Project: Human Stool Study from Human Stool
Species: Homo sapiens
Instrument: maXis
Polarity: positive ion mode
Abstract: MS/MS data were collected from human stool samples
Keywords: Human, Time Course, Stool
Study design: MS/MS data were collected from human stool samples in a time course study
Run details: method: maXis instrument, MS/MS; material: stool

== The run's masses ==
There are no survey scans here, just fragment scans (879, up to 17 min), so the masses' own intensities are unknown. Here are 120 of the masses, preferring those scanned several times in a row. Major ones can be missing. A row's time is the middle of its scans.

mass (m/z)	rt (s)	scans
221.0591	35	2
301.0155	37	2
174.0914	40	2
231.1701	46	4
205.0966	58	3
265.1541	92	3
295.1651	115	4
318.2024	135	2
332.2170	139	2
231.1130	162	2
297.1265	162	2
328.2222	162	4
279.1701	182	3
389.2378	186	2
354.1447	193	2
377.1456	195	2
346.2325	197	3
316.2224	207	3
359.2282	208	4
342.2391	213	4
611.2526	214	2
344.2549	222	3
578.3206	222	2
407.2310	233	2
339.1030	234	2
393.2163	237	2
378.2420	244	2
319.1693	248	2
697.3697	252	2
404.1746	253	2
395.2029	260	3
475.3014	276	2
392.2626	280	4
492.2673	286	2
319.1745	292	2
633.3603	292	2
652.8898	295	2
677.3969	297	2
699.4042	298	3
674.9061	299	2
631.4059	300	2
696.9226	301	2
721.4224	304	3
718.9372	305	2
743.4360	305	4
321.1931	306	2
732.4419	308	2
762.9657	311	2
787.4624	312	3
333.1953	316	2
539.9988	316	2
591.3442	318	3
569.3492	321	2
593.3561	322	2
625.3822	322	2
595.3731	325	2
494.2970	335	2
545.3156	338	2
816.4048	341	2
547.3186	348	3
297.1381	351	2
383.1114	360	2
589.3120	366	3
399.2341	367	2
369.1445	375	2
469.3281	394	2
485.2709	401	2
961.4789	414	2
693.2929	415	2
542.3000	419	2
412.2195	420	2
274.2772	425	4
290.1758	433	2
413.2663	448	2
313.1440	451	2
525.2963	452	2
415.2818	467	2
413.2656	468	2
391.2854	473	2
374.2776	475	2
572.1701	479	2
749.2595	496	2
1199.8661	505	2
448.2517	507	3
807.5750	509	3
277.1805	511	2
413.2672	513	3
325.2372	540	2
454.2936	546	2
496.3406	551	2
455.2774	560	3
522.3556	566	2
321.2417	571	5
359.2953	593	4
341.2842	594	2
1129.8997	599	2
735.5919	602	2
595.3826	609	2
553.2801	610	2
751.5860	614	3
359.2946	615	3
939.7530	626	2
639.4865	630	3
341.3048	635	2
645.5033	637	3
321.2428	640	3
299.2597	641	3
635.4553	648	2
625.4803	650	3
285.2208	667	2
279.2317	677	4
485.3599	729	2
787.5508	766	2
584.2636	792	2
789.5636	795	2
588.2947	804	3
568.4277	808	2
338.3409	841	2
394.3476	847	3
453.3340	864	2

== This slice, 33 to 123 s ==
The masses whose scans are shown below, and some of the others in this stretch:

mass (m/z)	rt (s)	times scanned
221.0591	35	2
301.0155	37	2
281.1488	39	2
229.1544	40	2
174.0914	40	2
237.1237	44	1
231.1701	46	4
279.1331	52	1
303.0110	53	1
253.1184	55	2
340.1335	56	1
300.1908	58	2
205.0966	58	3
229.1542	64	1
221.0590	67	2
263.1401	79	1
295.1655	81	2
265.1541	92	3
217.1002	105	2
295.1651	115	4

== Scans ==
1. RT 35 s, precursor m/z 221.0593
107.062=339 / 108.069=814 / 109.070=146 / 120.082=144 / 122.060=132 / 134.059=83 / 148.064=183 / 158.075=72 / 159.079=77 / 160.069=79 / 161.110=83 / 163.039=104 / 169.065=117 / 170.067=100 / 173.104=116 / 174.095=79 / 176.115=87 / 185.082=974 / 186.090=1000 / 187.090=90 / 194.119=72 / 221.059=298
C10H10ClN4+; most likely C10H9ClN4 as [M+H]+. No structure assigned.
Chance of each structure for C10H9ClN4 [M+H]+:
- 4-N-(6-chloropyridazin-3-yl)benzene-1,4-diamine, Nc1ccc(Nc2ccc(Cl)nn2)cc1 (22%)
- something else (78%)
Peak assignments:
- 107.062 C6H7N2+
- 108.069 C6H8N2+•
- 122.060 C5H6N4+•
- 169.065 C10H7N3+•
- 185.082 C10H9N4+
- 186.090 C10H10N4+•
- 221.059 C10H10ClN4+ precursor

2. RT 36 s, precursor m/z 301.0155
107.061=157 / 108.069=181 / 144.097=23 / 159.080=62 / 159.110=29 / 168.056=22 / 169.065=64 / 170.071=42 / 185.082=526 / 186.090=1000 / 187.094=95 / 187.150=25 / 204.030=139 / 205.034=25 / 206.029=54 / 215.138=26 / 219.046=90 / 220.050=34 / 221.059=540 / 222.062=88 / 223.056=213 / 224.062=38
Neutral losses: SO3 to 221.059. Formula candidates: C10H10ClN4O3S+, score 0.14. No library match.

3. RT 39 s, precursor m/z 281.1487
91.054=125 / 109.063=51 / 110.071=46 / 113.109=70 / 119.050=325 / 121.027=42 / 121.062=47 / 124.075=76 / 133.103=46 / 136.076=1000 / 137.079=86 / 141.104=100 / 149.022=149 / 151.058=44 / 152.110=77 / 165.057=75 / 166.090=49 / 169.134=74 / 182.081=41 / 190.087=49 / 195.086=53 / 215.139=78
C14H21N2O4+; most likely C14H20N2O4 as [M+H]+. No structure assigned. Likely class: Carboxylic acids and derivatives.
Peak assignments:
- 91.054 C7H7+
- 119.050 C8H7O+
- 121.062 C3H9N2O3+
- 124.075 C7H10NO+
- 136.076 C8H10NO+
- 169.134 C9H17N2O+
- 182.081 C9H12NO3+
- 190.087 C11H12NO2+
- 215.139 C10H19N2O3+

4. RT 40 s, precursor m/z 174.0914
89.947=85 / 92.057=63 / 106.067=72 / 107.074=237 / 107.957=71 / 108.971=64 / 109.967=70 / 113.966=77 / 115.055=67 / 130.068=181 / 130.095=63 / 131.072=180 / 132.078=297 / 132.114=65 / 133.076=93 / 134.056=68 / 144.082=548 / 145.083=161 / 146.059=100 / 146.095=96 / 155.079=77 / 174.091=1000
C11H12NO+; most likely C11H11NO as [M+H]+. No structure assigned.

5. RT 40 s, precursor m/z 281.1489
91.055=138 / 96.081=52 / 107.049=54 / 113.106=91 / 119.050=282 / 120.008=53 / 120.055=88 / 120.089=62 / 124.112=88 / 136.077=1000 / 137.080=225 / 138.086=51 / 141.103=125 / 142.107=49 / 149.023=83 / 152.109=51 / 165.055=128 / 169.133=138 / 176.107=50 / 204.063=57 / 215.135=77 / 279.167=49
C14H21N2O4+; most likely C14H20N2O4 as [M+H]+. No structure assigned.
Chance of each structure for C14H20N2O4 [M+H]+:
- Val-Tyr, CC(C)C(N)C(=O)NC(Cc1ccc(O)cc1)C(=O)O (10%)
- Tyrosyl-Valine, CC(C)C(NC(=O)C(N)Cc1ccc(O)cc1)C(=O)O (7%)
- something else (83%)
Peak assignments:
- 91.055 C7H7+
- 96.081 C6H10N+
- 107.049 C7H7O+
- 119.050 C8H7O+
- 124.112 C8H14N+
- 136.077 C8H10NO+
- 141.103 C7H13N2O+
- 149.023 C8H5O3+
- 165.055 C9H9O3+
- 176.107 C11H14NO+

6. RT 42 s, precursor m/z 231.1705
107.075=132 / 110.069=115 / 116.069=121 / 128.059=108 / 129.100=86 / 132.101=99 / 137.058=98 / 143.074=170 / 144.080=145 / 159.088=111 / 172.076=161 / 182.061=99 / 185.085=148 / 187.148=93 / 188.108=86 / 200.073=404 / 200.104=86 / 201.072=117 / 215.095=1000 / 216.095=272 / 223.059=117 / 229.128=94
Best ion formula, uncertain: C11H23N2O3+. This scan alone may not settle the call. Much of the strong signal is not assigned to this ion.

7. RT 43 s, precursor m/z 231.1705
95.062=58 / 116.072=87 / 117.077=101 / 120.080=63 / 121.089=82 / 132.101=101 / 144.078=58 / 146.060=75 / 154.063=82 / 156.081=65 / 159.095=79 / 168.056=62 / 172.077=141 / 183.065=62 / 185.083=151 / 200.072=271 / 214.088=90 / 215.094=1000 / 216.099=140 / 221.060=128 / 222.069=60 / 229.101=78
Best ion formula, uncertain: C11H23N2O3+. This scan alone may not settle the call. Much of the strong signal is not assigned to this ion.

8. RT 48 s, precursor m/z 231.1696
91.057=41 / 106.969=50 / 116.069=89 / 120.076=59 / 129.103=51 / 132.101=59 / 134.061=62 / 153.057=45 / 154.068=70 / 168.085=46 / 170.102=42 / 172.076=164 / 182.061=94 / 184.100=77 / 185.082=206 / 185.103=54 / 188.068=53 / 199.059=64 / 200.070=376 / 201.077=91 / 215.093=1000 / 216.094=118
Best ion formula, uncertain: C11H23N2O3+. This scan alone may not settle the call. Much of the strong signal is not assigned to this ion.

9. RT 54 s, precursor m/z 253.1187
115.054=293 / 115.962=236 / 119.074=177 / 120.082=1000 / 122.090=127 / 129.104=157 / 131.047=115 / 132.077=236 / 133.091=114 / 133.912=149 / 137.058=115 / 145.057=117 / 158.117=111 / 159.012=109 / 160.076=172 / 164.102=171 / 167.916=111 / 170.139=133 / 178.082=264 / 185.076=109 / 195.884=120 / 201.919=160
The ion is C12H17N2O4+. This scan alone may not settle the call. Much of the strong signal is not assigned to this ion.

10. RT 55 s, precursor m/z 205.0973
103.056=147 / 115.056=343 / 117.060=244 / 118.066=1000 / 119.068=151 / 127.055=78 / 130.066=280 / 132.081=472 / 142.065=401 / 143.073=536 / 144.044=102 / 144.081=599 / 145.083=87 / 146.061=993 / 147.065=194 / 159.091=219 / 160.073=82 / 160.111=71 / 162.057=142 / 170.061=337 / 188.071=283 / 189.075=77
Tentative: Tryptophan (C11H12N2O2, [M+H]+), OC(=O)C(N)Cc1c[nH]c2ccccc12, or a close isomer. Compound class: Indoles and derivatives.
Peak assignments:
- 118.066 C8H8N+
- 127.055 C10H7+
- 130.066 C9H8N+
- 132.081 C9H10N+
- 142.065 C10H8N+
- 143.073 C10H9N+•
- 144.081 C10H10N+
- 146.061 C9H8NO+
- 159.091 C10H11N2+
- 170.061 C11H8NO+
- 188.071 C11H10NO2+

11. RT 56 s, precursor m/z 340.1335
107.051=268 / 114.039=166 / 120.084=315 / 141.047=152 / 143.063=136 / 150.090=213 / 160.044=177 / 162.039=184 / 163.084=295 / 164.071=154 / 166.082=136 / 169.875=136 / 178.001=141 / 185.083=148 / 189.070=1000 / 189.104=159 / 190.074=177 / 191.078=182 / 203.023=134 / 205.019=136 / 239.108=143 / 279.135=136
Best ion formula, uncertain: C15H22N3O4S+.
Chance of each structure for C15H21N3O4S [M+H]+:
- CC1(C)SC(CNC(=O)C(N)c2ccc(O)cc2)NC1C(=O)O (45%)
- something else (55%)
Peak assignments:
- 120.084 C5H14NS+
- 141.047 C6H9N2S+
- 143.063 C6H11N2S+
- 164.071 C9H10NO2+
- 166.082 C4H12N3O4+
- 185.083 C12H11NO+•
- 189.070 C7H13N2O2S+
- 189.104 C11H13N2O+
- 191.078 C11H13NS+•
- 205.019 C10H7NO2S+•
- 279.135 C14H19N2O4+

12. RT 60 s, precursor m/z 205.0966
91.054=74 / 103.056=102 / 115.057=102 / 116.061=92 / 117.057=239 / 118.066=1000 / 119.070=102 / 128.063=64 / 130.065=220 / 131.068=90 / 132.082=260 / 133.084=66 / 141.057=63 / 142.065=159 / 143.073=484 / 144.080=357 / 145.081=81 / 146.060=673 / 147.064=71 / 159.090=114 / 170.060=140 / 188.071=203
[M+H]+ of C11H12N2O2. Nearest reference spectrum Tryptophan, NC(Cc1c[nH]c2ccccc12)C(=O)O; the fit is partial, so an isomer is as likely.
Peak assignments:
- 91.054 C7H7+
- 117.057 C8H7N+•
- 118.066 C8H8N+
- 130.065 C9H8N+
- 142.065 C10H8N+
- 143.073 C10H9N+•
- 146.060 C9H8NO+
- 170.060 C11H8NO+
- 188.071 C11H10NO2+

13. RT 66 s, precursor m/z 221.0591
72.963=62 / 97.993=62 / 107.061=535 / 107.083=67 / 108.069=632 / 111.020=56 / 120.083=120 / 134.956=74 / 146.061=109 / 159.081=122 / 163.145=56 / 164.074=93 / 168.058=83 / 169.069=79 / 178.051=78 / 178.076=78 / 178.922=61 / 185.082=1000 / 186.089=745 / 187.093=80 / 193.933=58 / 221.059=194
C10H10ClN4+; most likely C10H9ClN4 as [M+H]+. No structure assigned.
Peak assignments:
- 107.061 C6H7N2+
- 108.069 C6H8N2+•
- 185.082 C10H9N4+
- 186.089 C10H10N4+•
- 221.059 C10H10ClN4+ precursor

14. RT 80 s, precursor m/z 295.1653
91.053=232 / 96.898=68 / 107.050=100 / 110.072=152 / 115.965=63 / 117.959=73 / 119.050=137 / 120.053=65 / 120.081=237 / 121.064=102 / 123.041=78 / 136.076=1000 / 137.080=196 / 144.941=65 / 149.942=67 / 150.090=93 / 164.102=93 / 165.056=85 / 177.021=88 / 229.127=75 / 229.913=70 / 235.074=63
C15H23N2O4+; most likely C15H22N2O4 as [M+H]+. No structure assigned. Likely class: Carboxylic acids and derivatives.
Peak assignments:
- 107.050 C7H7O+
- 119.050 C8H7O+
- 120.081 C8H10N+
- 121.064 C8H9O+
- 123.041 C2H7N2O4+
- 136.076 C8H10NO+
- 165.056 C9H9O3+

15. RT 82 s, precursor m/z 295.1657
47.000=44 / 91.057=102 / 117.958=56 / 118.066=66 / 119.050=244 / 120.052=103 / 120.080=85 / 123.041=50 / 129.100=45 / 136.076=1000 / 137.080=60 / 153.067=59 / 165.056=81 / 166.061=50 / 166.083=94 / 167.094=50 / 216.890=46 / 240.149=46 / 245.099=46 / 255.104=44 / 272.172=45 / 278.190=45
C15H23N2O4+; most likely C15H22N2O4 as [M+H]+. No structure assigned. Likely class: Carboxylic acids and derivatives.
Chance of each structure for C15H22N2O4 [M+H]+:
- CCCC(C)NC(=O)NC(Cc1ccc(O)cc1)C(=O)O (16%)
- 3-(4-hydroxyphenyl)-2-(pentylcarbamoylamino)propanoic acid, CCCCCNC(=O)NC(Cc1ccc(O)cc1)C(=O)O (9%)
- CCC(CC)NC(=O)NC(Cc1ccc(O)cc1)C(=O)O (6%)
- CC(C)CCNC(=O)NC(Cc1ccc(O)cc1)C(=O)O (3%)
- something else (66%)
Peak assignments:
- 118.066 C8H8N+
- 119.050 C8H7O+
- 120.080 C8H10N+
- 123.041 C2H7N2O4+
- 136.076 C8H10NO+
- 153.067 C7H9N2O2+
- 165.056 C9H9O3+

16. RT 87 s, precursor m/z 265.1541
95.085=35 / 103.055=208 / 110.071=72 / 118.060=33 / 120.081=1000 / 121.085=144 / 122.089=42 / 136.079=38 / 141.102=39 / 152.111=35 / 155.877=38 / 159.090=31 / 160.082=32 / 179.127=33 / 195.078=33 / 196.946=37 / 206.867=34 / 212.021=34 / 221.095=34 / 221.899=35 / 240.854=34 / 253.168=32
C14H21N2O3+; most likely C14H20N2O3 as [M+H]+. No structure assigned. Likely class: Carboxylic acids and derivatives.
Peak assignments:
- 103.055 C8H7+
- 120.081 C8H10N+

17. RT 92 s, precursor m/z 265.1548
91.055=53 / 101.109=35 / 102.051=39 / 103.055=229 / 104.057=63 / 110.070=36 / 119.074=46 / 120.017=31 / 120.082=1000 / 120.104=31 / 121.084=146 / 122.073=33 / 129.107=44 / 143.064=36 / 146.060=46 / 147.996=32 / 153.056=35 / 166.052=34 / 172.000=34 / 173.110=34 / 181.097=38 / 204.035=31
[M+H]+ of C14H20N2O3; a weak lead is Phenylalanylvaline, CC(C)C(NC(=O)C(N)Cc1ccccc1)C(=O)O or something close to it. Likely class: Carboxylic acids and derivatives.
Peak assignments:
- 91.055 C7H7+
- 103.055 C8H7+
- 120.082 C8H10N+
- 146.060 C9H8NO+

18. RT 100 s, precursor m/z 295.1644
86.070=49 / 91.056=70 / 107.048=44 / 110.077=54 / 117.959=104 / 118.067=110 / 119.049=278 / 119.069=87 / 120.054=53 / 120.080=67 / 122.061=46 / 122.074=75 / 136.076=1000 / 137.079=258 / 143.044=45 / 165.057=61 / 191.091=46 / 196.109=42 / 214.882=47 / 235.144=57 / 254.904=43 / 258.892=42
C15H23N2O4+; most likely C15H22N2O4 as [M+H]+. No structure assigned. Likely class: Carboxylic acids and derivatives.
Peak assignments:
- 119.049 C8H7O+
- 120.080 C8H10N+
- 122.061 C7H8NO+
- 136.076 C8H10NO+
- 143.044 C5H7N2O3+
- 235.144 C13H19N2O2+

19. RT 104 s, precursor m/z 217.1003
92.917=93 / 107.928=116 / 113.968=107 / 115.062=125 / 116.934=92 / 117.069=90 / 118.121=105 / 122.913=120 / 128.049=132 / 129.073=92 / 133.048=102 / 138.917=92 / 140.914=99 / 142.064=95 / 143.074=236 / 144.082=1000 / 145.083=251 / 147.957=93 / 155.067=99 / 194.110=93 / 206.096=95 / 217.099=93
No formula scored well. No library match.

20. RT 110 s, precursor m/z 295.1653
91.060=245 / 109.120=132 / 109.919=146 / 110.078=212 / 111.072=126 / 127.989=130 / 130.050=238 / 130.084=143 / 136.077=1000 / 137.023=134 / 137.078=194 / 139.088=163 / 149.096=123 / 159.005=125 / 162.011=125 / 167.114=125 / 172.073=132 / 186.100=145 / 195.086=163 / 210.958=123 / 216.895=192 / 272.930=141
Best ion formula, uncertain: C15H23N2O4+. Much of the strong signal is not assigned to this ion.

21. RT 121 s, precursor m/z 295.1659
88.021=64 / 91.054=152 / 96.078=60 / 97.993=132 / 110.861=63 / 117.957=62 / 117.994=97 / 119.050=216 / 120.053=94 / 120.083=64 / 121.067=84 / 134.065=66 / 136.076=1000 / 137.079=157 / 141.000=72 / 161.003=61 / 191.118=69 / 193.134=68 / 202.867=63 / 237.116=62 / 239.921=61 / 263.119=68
C15H23N2O4+; most likely C15H22N2O4 as [M+H]+. No structure assigned. Likely class: Carboxylic acids and derivatives.
Peak assignments:
- 91.054 C7H7+
- 119.050 C8H7O+
- 136.076 C8H10NO+
- 191.118 C11H15N2O+
- 193.134 C11H17N2O+

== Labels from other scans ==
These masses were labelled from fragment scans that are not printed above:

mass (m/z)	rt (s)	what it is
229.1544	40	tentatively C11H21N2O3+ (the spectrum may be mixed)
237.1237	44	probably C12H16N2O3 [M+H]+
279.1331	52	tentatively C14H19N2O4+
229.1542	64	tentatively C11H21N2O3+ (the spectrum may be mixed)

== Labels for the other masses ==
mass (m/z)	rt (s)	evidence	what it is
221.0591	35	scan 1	probably C10H9ClN4 [M+H]+
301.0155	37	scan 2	unassigned
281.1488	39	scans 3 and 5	probably C14H20N2O4 [M+H]+
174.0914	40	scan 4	probably C11H11NO [M+H]+
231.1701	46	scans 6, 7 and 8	tentatively C11H23N2O3+ (the spectrum may be mixed)
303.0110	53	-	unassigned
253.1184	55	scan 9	probably C12H17N2O4+ (the spectrum may be mixed)
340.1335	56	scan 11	tentatively C15H22N3O4S+
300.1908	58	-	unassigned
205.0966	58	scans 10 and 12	tentatively Tryptophan or an isomer, C11H12N2O2 [M+H]+
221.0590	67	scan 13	probably C10H9ClN4 [M+H]+
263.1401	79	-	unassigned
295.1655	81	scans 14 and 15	probably C15H22N2O4 [M+H]+
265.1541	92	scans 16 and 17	tentatively Phenylalanylvaline or an isomer, C14H20N2O3 [M+H]+
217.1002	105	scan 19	unassigned
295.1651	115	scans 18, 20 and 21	probably C15H22N2O4 [M+H]+